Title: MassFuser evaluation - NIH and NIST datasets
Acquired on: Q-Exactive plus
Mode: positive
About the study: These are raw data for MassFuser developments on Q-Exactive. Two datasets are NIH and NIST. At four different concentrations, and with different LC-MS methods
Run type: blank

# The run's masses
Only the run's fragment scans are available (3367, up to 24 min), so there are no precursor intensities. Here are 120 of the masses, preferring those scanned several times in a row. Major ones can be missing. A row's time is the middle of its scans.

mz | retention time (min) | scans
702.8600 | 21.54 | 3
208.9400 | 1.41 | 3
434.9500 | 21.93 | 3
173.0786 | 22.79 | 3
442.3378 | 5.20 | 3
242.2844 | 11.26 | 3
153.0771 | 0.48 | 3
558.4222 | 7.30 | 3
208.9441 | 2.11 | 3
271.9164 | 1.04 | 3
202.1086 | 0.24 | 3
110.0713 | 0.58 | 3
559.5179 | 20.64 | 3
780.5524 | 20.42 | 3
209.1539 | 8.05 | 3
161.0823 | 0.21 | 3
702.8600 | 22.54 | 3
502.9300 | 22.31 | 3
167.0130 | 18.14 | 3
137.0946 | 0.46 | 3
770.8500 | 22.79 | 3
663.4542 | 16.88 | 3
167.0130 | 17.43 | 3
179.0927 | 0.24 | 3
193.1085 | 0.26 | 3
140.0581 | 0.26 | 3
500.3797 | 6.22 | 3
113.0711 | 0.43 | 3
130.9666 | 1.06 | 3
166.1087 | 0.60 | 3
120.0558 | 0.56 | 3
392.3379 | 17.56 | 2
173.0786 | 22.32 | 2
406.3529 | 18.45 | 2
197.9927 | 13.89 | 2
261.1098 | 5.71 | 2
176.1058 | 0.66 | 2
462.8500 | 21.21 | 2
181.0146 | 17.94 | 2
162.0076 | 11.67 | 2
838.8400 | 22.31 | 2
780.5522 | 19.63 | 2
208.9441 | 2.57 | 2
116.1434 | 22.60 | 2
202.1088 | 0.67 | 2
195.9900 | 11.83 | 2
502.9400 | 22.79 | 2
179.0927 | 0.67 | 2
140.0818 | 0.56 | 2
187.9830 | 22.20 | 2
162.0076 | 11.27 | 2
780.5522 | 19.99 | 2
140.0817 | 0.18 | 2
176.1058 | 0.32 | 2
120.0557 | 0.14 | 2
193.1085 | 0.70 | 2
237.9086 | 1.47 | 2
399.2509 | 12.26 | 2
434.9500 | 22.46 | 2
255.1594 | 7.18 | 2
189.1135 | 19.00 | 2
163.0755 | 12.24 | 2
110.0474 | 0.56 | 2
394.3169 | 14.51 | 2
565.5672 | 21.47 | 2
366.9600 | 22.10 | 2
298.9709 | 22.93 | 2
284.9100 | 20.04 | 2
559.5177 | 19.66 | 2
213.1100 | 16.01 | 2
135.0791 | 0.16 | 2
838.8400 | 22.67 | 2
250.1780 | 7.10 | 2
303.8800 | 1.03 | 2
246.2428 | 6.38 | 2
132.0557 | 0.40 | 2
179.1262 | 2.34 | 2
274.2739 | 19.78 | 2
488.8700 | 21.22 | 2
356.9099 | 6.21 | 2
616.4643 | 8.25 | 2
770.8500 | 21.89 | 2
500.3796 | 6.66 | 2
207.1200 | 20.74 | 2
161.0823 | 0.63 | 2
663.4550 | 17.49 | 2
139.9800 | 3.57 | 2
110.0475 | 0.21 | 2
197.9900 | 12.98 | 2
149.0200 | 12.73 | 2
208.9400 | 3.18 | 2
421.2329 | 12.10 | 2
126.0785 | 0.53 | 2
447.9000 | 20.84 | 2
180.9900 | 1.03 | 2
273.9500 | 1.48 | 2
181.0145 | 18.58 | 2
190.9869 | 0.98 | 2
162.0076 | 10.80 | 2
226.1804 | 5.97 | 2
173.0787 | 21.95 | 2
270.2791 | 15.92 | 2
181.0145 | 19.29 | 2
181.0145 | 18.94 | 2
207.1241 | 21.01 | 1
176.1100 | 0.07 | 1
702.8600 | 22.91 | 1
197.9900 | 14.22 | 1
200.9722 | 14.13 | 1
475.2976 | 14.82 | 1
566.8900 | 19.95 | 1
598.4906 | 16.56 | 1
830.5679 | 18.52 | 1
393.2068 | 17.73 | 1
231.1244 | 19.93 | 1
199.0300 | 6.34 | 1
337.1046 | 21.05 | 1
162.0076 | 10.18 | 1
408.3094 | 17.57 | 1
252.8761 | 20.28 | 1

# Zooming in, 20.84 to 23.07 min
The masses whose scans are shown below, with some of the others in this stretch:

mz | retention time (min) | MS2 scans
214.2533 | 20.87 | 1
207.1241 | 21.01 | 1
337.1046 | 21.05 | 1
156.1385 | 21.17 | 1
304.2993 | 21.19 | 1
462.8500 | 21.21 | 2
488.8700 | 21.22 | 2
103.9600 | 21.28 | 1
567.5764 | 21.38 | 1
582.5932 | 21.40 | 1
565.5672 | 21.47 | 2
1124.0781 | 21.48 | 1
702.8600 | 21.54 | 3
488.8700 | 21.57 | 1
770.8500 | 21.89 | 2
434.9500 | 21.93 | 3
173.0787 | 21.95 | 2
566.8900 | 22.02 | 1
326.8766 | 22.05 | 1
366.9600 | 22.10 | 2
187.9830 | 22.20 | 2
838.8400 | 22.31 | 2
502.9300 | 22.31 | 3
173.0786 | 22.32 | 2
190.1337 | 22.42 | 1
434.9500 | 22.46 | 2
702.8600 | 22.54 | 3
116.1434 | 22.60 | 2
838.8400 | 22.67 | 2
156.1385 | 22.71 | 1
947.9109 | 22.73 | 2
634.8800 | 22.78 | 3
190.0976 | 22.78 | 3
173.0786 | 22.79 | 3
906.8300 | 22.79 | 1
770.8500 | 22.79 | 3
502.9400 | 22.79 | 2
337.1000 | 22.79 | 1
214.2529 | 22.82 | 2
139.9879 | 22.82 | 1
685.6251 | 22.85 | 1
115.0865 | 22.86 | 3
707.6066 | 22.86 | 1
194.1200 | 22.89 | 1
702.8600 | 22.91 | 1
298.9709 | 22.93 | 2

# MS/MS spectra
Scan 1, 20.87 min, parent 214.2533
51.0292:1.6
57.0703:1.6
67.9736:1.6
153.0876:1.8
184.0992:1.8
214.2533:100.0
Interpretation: Ion formula probably C14H32N+.

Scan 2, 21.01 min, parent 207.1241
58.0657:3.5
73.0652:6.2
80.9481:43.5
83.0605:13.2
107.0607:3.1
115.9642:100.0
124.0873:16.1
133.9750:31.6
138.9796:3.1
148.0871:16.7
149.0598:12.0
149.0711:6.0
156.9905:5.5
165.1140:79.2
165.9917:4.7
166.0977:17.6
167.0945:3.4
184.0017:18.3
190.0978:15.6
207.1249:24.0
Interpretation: Ion formula C10H15N4O+; adduct and structure open.

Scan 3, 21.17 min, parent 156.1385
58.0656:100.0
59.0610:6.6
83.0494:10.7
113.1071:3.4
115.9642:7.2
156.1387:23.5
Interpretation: Tentatively Triacetonamine, CC1(C)CC(=O)CC(C)(C)N1 or a related isomer (C9H17NO, [M+H]+).
Structure candidates for C9H17NO [M+H]+, most likely first: Triacetonamine, CC1(C)CC(=O)CC(C)(C)N1 0.39; 1-ethyl-2,2-dimethylpiperidin-4-one, CCN1CCC(=O)CC1(C)C 0.04; none of these 0.57
Peak formulas, by exact mass: 58.0656 C3H8N+ (loss of C6H10O); 83.0494 C5H7O+ (loss of C4H11N); 156.1387 C9H18NO+ precursor

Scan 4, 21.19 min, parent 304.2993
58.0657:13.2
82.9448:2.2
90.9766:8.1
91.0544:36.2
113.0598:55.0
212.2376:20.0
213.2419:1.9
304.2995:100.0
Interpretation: [M]+ of C21H38N: Benzododecinium, CCCCCCCCCCCC[N+](C)(C)Cc1ccccc1, or an isomer much like it.
Peak formulas, by exact mass: 58.0657 C3H8N+; 91.0544 C7H7+; 212.2376 C14H30N+ (loss of C7H8); 304.2995 C21H38N+ precursor

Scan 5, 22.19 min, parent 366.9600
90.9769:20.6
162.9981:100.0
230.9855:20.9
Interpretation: Reads as inorganic or metal-containing ion.

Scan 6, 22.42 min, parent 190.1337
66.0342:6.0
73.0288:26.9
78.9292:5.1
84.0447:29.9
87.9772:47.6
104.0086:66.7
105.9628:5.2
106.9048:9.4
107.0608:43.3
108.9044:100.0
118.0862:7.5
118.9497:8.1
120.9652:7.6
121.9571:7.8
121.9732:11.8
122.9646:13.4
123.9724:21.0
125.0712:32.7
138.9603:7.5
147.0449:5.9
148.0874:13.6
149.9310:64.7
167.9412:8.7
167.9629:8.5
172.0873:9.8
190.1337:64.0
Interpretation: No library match. No formula scored well. Mass differences fit C3H6 to 148.0874.

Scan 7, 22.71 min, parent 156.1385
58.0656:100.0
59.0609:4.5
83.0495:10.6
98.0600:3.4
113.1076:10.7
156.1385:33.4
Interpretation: Tentatively Triacetonamine, CC1(C)CC(=O)CC(C)(C)N1 or a related isomer (C9H17NO, [M+H]+).
Structure candidates for C9H17NO [M+H]+, most likely first: Triacetonamine, CC1(C)CC(=O)CC(C)(C)N1 0.41; none of these 0.59
Peak formulas, by exact mass: 58.0656 C3H8N+ (loss of C6H10O); 83.0495 C5H7O+ (loss of C4H11N); 156.1385 C9H18NO+ precursor

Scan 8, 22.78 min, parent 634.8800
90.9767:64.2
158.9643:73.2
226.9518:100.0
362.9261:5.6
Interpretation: Reads as salt cluster ion.

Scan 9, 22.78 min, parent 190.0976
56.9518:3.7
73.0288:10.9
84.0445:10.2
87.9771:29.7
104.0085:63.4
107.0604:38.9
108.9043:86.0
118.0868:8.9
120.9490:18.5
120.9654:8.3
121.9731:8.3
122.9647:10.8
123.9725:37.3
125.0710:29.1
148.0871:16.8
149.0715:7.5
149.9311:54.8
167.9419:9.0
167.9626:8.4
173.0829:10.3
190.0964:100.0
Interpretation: Ion formula probably C10H12N3O+. Another ion of the same compound would help confirm this.

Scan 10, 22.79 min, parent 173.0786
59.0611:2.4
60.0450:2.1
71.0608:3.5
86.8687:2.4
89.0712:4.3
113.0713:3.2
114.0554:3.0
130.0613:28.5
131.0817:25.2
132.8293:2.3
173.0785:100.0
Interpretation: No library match. No formula scored well.

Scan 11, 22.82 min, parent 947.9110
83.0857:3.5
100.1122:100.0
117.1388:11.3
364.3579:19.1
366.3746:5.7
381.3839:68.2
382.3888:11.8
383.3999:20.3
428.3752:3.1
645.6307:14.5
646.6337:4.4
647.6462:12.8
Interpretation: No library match. No formula scored well.

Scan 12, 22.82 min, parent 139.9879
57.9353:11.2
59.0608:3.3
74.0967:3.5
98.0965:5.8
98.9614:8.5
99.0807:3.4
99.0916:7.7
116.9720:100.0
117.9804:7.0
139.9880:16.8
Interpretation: Reads as nickel adduct ion (NiC4H6N2+).

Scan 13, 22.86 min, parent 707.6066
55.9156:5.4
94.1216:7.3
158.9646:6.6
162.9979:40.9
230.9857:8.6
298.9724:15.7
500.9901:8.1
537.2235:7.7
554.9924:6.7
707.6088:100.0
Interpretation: Ion formula probably C44H80N2NaO3+. Another ion of the same compound would help confirm this.

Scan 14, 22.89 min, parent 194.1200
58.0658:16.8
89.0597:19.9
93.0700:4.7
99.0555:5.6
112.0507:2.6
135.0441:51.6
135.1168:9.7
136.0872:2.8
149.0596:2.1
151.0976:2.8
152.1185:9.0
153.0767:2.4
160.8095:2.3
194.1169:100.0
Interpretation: Likely formula C11H15NO2 ([M+H]+, ion C11H16NO2+).
Peak formulas, by exact mass: 58.0658 C3H8N+ (loss of C8H8O2); 93.0700 C7H9+ (loss of C4H7NO2); 135.0441 C8H7O2+ (loss of C3H9N); 135.1168 C10H15+ (loss of CHNO2); 149.0596 C9H9O2+ (loss of C2H7N); 194.1169 C11H16NO2+ precursor

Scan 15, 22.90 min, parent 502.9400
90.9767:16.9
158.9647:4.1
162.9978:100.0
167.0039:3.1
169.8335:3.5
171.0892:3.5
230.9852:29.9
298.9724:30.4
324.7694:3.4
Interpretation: Reads as inorganic or metal-containing ion.

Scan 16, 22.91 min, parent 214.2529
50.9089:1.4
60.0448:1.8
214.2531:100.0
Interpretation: Ion formula C14H32N+; adduct and structure open. A better scan would help confirm this.

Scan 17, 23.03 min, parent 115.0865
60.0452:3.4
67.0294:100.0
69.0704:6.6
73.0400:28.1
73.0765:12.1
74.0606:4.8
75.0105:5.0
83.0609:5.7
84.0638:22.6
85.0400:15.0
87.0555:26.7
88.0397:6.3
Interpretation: Likely formula C5H10N2O ([M+H]+, ion C5H11N2O+).
Structure candidates for C5H10N2O [M+H]+, most likely first: 4-methoxy-3-methyl-1,2-dihydroimidazole, COC1=CNCN1C 0.12; none of these 0.88
Peak formulas, by exact mass: 67.0294 C3H3N2+; 73.0400 C2H5N2O+ (loss of C3H6); 73.0765 C3H9N2+ (loss of C2H2O); 74.0606 C3H8NO+ (loss of C2H3N); 83.0609 C4H7N2+ (loss of CH4O); 85.0400 C3H5N2O+ (loss of C2H6); 87.0555 C3H7N2O+ (loss of C2H4)

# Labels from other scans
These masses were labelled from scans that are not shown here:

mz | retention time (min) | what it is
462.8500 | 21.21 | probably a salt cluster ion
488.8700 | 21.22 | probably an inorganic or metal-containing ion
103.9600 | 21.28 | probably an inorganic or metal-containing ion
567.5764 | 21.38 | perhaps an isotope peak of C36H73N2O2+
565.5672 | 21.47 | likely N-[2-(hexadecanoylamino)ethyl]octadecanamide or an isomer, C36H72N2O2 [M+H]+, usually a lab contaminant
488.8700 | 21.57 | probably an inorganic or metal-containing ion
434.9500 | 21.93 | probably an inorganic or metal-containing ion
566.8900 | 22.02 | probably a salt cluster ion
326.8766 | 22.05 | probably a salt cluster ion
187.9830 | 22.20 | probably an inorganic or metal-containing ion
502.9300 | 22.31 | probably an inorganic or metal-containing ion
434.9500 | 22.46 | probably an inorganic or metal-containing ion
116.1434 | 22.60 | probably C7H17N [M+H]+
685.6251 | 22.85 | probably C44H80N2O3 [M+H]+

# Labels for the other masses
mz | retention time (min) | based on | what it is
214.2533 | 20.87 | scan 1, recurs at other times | tentatively C14H32N+ (perhaps background, or a peak's tail)
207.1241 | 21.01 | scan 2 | probably C10H15N4O+
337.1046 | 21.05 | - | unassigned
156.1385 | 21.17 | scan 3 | tentatively Triacetonamine or an isomer, C9H17NO [M+H]+, usually a lab contaminant
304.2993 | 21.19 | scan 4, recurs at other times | Benzododecinium or an isomer, C21H38N [M]+, usually a lab contaminant (perhaps background, or a peak's tail)
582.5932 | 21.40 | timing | probably [M+NH4]+ of the molecule that gives 565.5672 (likely N-[2-(hexadecanoylamino)ethyl]octadecanamide or an isomer), usually a lab contaminant
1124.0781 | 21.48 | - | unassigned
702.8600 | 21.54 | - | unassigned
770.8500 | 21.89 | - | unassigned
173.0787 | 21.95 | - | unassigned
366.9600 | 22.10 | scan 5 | probably an inorganic or metal-containing ion
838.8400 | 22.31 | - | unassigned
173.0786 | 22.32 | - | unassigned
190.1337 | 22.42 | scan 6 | unassigned
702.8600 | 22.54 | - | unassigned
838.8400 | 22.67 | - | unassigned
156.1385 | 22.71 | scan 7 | tentatively Triacetonamine or an isomer, C9H17NO [M+H]+, usually a lab contaminant
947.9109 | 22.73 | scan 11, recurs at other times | unassigned (perhaps background, or a peak's tail)
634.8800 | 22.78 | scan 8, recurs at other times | probably a salt cluster ion (perhaps background, or a peak's tail)
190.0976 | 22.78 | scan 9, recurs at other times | tentatively C10H12N3O+ (perhaps background, or a peak's tail)
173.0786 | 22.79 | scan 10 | unassigned
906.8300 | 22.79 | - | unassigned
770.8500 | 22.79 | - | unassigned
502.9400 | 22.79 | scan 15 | probably an inorganic or metal-containing ion
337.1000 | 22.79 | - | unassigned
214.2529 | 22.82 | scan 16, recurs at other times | probably C14H32N+ (perhaps background, or a peak's tail)
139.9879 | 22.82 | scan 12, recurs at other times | probably a nickel adduct ion (perhaps background, or a peak's tail)
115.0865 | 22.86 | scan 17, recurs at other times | probably C5H10N2O [M+H]+ (perhaps background, or a peak's tail)
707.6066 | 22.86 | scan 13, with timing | probably [M+Na]+ of the molecule that gives 685.6251 (C44H80N2O3)
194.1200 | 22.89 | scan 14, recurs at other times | probably C11H15NO2 [M+H]+ (perhaps background, or a peak's tail)
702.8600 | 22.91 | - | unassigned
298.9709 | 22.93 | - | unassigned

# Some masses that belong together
- At 21.47 min, 2 masses probably come from one molecule, likely N-[2-(hexadecanoylamino)ethyl]octadecanamide or an isomer (C36H72N2O2), usually a lab contaminant: 565.5672 [M+H]+ and 582.5932 [M+NH4]+.
- At 22.85 min, 2 masses probably come from one molecule, C44H80N2O3: 685.6251 [M+H]+ and 707.6066 [M+Na]+.